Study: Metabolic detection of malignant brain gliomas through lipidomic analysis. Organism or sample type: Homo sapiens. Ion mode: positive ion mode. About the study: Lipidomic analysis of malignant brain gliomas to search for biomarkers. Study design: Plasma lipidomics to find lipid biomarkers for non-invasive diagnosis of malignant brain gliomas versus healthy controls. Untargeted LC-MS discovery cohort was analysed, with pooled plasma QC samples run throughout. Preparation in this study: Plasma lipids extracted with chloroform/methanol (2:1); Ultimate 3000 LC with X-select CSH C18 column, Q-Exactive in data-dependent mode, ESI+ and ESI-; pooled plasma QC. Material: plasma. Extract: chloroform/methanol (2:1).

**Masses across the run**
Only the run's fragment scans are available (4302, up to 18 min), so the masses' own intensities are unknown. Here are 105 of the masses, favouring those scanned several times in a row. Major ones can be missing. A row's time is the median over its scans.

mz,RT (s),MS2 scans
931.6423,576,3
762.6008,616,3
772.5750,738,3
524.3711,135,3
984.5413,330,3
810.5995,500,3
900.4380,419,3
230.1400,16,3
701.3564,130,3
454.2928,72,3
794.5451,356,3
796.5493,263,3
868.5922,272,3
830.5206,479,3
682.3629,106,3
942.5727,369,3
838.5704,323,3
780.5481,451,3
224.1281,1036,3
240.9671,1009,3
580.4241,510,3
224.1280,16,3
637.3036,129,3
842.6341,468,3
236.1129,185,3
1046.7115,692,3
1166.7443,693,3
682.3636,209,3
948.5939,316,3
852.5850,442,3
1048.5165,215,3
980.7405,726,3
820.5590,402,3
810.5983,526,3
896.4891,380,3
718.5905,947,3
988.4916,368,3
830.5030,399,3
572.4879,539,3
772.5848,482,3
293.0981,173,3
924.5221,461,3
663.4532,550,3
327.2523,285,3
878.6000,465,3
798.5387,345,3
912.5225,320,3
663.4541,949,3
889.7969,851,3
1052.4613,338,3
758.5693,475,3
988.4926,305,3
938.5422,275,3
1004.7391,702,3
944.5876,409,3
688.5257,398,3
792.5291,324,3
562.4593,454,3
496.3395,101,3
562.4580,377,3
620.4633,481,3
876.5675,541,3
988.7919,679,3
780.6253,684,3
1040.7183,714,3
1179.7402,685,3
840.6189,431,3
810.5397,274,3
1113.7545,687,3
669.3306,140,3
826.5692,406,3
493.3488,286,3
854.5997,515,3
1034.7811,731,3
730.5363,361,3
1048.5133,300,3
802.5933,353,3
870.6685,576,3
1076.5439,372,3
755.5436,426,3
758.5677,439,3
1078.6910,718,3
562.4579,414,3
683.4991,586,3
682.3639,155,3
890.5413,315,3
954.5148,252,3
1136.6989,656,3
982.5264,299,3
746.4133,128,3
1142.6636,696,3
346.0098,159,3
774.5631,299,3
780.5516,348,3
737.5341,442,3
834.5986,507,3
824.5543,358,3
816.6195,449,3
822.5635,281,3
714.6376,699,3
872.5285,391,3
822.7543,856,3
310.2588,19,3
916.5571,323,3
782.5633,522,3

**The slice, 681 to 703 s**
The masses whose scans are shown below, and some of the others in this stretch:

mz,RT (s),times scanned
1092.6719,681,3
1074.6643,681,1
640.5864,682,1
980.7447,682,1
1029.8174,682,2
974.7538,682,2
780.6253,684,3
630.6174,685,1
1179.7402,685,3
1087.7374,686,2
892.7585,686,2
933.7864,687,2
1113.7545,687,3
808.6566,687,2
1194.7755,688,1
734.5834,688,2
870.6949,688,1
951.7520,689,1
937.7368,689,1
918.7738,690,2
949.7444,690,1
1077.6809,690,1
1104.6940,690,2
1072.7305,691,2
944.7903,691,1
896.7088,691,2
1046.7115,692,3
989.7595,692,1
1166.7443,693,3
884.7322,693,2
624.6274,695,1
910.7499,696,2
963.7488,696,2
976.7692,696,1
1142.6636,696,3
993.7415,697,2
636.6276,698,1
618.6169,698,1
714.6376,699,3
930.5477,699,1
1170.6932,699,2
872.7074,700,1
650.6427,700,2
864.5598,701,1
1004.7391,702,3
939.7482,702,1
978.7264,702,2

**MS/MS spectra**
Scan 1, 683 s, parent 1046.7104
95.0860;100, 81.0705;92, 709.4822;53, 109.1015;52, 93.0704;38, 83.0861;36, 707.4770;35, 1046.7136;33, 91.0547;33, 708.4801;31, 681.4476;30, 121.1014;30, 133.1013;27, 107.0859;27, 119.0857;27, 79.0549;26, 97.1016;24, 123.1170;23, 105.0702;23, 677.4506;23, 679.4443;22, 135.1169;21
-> Low-mass fragments fit 109.1015 C8H13+, 95.0860 C7H11+, 93.0704 C7H9+, 83.0861 C6H11+, 81.0705 C6H9+.

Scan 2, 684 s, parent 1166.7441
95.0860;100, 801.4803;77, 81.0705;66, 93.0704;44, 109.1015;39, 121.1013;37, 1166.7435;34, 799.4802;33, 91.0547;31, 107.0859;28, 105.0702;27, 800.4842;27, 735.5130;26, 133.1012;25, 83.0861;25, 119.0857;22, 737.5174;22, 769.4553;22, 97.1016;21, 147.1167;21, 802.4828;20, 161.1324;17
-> Low-mass fragments fit 121.1013 C9H13+, 109.1015 C8H13+, 95.0860 C7H11+, 93.0704 C7H9+, 81.0705 C6H9+.

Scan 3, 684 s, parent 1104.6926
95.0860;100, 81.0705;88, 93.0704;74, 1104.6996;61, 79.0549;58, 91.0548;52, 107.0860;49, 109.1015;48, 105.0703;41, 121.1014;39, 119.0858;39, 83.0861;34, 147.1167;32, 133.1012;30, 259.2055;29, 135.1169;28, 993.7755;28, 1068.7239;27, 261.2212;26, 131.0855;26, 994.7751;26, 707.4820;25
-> Mass differences fit HCl to 1068.7239. Low-mass fragments fit 95.0860 C7H11+, 93.0704 C7H9+, 91.0548 C7H7+, 81.0705 C6H9+, 79.0549 C6H7+.

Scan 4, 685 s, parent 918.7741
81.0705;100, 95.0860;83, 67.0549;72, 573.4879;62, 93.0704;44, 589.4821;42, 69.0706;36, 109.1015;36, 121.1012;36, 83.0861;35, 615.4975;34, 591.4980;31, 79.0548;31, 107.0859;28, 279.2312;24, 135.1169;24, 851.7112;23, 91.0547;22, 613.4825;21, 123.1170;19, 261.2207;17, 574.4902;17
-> Assigned ions: 95.0860 C7H11+, 81.0705 C6H9+. Ion formula probably C56H104NO8+.

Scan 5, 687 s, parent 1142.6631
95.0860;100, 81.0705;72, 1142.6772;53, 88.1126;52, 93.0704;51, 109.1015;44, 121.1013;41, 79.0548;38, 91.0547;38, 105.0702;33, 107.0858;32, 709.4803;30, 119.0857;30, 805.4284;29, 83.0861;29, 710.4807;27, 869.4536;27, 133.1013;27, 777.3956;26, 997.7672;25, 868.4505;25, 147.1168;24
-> Low-mass fragments fit 109.1015 C8H13+, 95.0860 C7H11+, 93.0704 C7H9+, 88.1126 C5H14N+, 81.0705 C6H9+.

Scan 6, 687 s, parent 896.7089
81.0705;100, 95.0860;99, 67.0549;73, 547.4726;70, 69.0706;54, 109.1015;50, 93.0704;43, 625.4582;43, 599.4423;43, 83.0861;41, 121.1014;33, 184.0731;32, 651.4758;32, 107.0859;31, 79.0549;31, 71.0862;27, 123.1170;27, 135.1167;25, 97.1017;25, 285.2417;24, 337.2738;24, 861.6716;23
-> Mass differences fit H2O + NH3 to 861.6716. Low-mass fragments fit 109.1015 C8H13+, 95.0860 C7H11+, 81.0705 C6H9+, 69.0706 C5H9+, 67.0549 C5H7+.

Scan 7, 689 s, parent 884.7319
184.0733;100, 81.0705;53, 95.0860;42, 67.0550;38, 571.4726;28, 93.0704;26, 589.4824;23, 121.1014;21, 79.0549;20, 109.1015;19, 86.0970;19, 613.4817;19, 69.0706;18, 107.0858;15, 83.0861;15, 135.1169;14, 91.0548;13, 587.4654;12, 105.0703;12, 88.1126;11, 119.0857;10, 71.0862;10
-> Low-mass fragments fit 121.1014 C9H13+, 95.0860 C7H11+, 93.0704 C7H9+, 81.0705 C6H9+, 67.0550 C5H7+.

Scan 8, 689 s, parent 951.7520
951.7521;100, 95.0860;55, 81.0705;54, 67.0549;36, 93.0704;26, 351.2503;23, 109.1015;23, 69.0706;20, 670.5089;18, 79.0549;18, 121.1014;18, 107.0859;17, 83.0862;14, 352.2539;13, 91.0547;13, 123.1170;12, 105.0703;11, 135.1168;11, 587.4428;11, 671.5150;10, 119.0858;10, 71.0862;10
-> Low-mass fragments fit 109.1015 C8H13+, 95.0860 C7H11+, 93.0704 C7H9+, 81.0705 C6H9+, 67.0549 C5H7+.

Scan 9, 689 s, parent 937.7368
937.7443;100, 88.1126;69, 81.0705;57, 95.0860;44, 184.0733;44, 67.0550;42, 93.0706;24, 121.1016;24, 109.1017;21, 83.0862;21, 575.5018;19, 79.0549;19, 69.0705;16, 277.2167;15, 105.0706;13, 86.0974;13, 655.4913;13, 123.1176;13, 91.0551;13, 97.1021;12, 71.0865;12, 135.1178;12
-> Low-mass fragments fit 95.0860 C7H11+, 93.0706 C7H9+, 88.1126 C5H14N+, 81.0705 C6H9+, 67.0550 C5H7+.

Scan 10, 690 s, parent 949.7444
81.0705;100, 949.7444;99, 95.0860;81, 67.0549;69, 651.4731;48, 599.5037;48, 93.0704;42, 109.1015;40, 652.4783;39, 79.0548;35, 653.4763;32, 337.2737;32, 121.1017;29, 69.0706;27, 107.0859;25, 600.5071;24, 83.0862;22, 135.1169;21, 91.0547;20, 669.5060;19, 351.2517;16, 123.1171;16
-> Ion formula probably C58H102NaO8+. This ion alone may not settle the call. Confidence 0.72.

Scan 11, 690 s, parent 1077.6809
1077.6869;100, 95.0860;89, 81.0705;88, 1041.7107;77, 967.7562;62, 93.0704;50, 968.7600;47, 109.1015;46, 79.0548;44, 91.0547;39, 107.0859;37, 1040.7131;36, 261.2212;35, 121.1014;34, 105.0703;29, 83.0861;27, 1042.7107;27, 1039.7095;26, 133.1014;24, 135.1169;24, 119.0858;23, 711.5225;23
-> Mass differences fit HCl to 1041.7107. Low-mass fragments fit 109.1015 C8H13+, 95.0860 C7H11+, 93.0704 C7H9+, 81.0705 C6H9+, 79.0548 C6H7+.

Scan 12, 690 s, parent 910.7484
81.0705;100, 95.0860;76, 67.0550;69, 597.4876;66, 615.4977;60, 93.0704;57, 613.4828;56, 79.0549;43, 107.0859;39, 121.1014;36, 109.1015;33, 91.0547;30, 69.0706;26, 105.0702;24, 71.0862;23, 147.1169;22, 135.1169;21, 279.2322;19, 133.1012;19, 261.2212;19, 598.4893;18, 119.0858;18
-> Fragments: 95.0860 C7H11+, 81.0705 C6H9+. Ion C57H100NO7+, likely [M+NH4]+ of C57H96O7; structure open. Confidence 0.94. Likely class: Glycerolipids.

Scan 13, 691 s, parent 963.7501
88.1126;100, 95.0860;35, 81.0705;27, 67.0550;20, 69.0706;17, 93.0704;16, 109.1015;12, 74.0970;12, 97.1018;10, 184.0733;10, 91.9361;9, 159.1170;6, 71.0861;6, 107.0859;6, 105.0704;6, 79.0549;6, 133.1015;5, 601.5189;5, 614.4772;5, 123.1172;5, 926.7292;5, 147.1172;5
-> Low-mass fragments fit 95.0860 C7H11+, 88.1126 C5H14N+, 81.0705 C6H9+, 69.0706 C5H9+, 67.0550 C5H7+.

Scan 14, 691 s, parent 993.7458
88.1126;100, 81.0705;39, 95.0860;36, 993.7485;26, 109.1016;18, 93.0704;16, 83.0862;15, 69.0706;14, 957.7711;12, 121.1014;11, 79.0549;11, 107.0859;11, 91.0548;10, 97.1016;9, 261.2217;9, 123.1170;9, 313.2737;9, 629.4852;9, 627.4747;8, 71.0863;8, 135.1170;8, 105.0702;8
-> Mass differences fit HCl to 957.7711. Low-mass fragments fit 109.1016 C8H13+, 95.0860 C7H11+, 93.0704 C7H9+, 88.1126 C5H14N+, 81.0705 C6H9+.

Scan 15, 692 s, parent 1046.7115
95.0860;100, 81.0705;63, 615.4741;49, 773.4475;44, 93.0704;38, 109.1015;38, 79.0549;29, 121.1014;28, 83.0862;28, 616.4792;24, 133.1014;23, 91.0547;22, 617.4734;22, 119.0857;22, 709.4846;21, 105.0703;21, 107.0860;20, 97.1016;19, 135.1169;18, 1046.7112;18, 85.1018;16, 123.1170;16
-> Low-mass fragments fit 109.1015 C8H13+, 95.0860 C7H11+, 93.0704 C7H9+, 81.0705 C6H9+, 79.0549 C6H7+.

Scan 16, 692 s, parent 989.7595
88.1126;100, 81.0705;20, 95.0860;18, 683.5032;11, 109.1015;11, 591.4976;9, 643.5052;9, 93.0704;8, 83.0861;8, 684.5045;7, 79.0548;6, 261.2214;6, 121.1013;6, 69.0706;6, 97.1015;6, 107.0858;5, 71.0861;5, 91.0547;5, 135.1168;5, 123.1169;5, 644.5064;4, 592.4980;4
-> Low-mass fragments fit 109.1015 C8H13+, 95.0860 C7H11+, 93.0704 C7H9+, 88.1126 C5H14N+, 81.0705 C6H9+.

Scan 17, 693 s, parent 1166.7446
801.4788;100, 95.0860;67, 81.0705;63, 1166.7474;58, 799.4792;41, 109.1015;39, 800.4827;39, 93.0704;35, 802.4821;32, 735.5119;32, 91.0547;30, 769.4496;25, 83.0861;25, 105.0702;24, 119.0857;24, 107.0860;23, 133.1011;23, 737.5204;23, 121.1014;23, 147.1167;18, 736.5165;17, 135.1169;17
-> Low-mass fragments fit 109.1015 C8H13+, 95.0860 C7H11+, 93.0704 C7H9+, 91.0547 C7H7+, 81.0705 C6H9+.

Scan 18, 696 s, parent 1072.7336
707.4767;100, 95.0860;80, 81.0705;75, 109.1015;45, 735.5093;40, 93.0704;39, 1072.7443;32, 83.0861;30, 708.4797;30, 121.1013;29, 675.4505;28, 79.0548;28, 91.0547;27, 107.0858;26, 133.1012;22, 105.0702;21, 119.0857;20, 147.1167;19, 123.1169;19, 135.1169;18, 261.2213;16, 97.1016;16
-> Low-mass fragments fit 109.1015 C8H13+, 95.0860 C7H11+, 93.0704 C7H9+, 83.0861 C6H11+, 81.0705 C6H9+.

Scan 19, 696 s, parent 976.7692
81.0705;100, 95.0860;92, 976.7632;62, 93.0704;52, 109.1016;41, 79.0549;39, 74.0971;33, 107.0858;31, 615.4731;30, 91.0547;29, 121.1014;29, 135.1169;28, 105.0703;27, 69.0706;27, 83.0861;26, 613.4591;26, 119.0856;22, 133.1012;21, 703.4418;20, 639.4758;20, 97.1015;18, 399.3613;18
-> Low-mass fragments fit 109.1016 C8H13+, 95.0860 C7H11+, 93.0704 C7H9+, 81.0705 C6H9+, 79.0549 C6H7+.

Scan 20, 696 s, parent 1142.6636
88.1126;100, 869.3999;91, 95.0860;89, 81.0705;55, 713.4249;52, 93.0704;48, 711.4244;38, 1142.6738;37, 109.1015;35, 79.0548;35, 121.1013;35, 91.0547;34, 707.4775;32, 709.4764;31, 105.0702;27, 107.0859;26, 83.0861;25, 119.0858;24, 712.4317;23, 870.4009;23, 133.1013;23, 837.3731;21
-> Low-mass fragments fit 109.1015 C8H13+, 95.0860 C7H11+, 93.0704 C7H9+, 88.1126 C5H14N+, 81.0705 C6H9+.

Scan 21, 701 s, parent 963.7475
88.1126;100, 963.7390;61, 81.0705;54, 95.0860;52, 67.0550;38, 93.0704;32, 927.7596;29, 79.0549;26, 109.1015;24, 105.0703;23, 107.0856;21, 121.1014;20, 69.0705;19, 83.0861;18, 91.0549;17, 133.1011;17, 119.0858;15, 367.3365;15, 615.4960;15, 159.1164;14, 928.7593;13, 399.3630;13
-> Ion formula probably C59H104KO7+. This ion alone may not settle the call. Confidence 0.68.

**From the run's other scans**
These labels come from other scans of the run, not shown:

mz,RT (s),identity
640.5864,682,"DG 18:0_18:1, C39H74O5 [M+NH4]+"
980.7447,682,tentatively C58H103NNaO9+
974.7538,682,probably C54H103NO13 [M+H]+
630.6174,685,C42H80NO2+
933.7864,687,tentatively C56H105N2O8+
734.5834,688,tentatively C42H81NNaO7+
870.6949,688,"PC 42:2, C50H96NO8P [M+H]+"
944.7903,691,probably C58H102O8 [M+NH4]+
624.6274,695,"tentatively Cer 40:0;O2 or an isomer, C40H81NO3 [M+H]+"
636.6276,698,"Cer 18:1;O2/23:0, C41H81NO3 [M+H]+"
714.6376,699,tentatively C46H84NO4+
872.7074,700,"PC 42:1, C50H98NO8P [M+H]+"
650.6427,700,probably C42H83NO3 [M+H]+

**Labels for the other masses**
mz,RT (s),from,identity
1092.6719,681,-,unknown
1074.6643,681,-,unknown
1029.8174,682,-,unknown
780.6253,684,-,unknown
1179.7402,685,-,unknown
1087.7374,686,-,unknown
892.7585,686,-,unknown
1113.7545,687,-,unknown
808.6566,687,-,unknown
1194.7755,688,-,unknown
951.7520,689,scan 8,unknown
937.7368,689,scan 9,unknown
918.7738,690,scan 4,tentatively C56H104NO8+
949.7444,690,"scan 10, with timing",probably [M+Na]+ of the molecule that gives 944.7903 (C58H102O8)
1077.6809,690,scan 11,unknown
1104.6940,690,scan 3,unknown
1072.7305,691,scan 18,unknown
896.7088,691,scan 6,unknown
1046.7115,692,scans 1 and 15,unknown
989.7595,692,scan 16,unknown
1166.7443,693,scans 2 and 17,unknown
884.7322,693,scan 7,unknown
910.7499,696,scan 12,probably C57H96O7 [M+NH4]+
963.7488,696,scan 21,tentatively C59H104KO7+
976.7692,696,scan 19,unknown
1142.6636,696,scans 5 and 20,unknown
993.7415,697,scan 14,unknown
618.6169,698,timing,probably [M+H-H2O]+ of the molecule that gives 636.6276 (Cer 18:1;O2/23:0)
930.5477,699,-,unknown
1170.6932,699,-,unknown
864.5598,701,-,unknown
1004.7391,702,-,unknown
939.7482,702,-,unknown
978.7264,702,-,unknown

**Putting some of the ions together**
- At 691 s, 2 masses probably come from one molecule, C58H102O8: 944.7903 [M+NH4]+ and 949.7444 [M+Na]+.
- At 698 s, 2 masses probably come from one molecule, Cer 18:1;O2/23:0 (C41H81NO3): 636.6276 [M+H]+ and 618.6169 [M+H-H2O]+.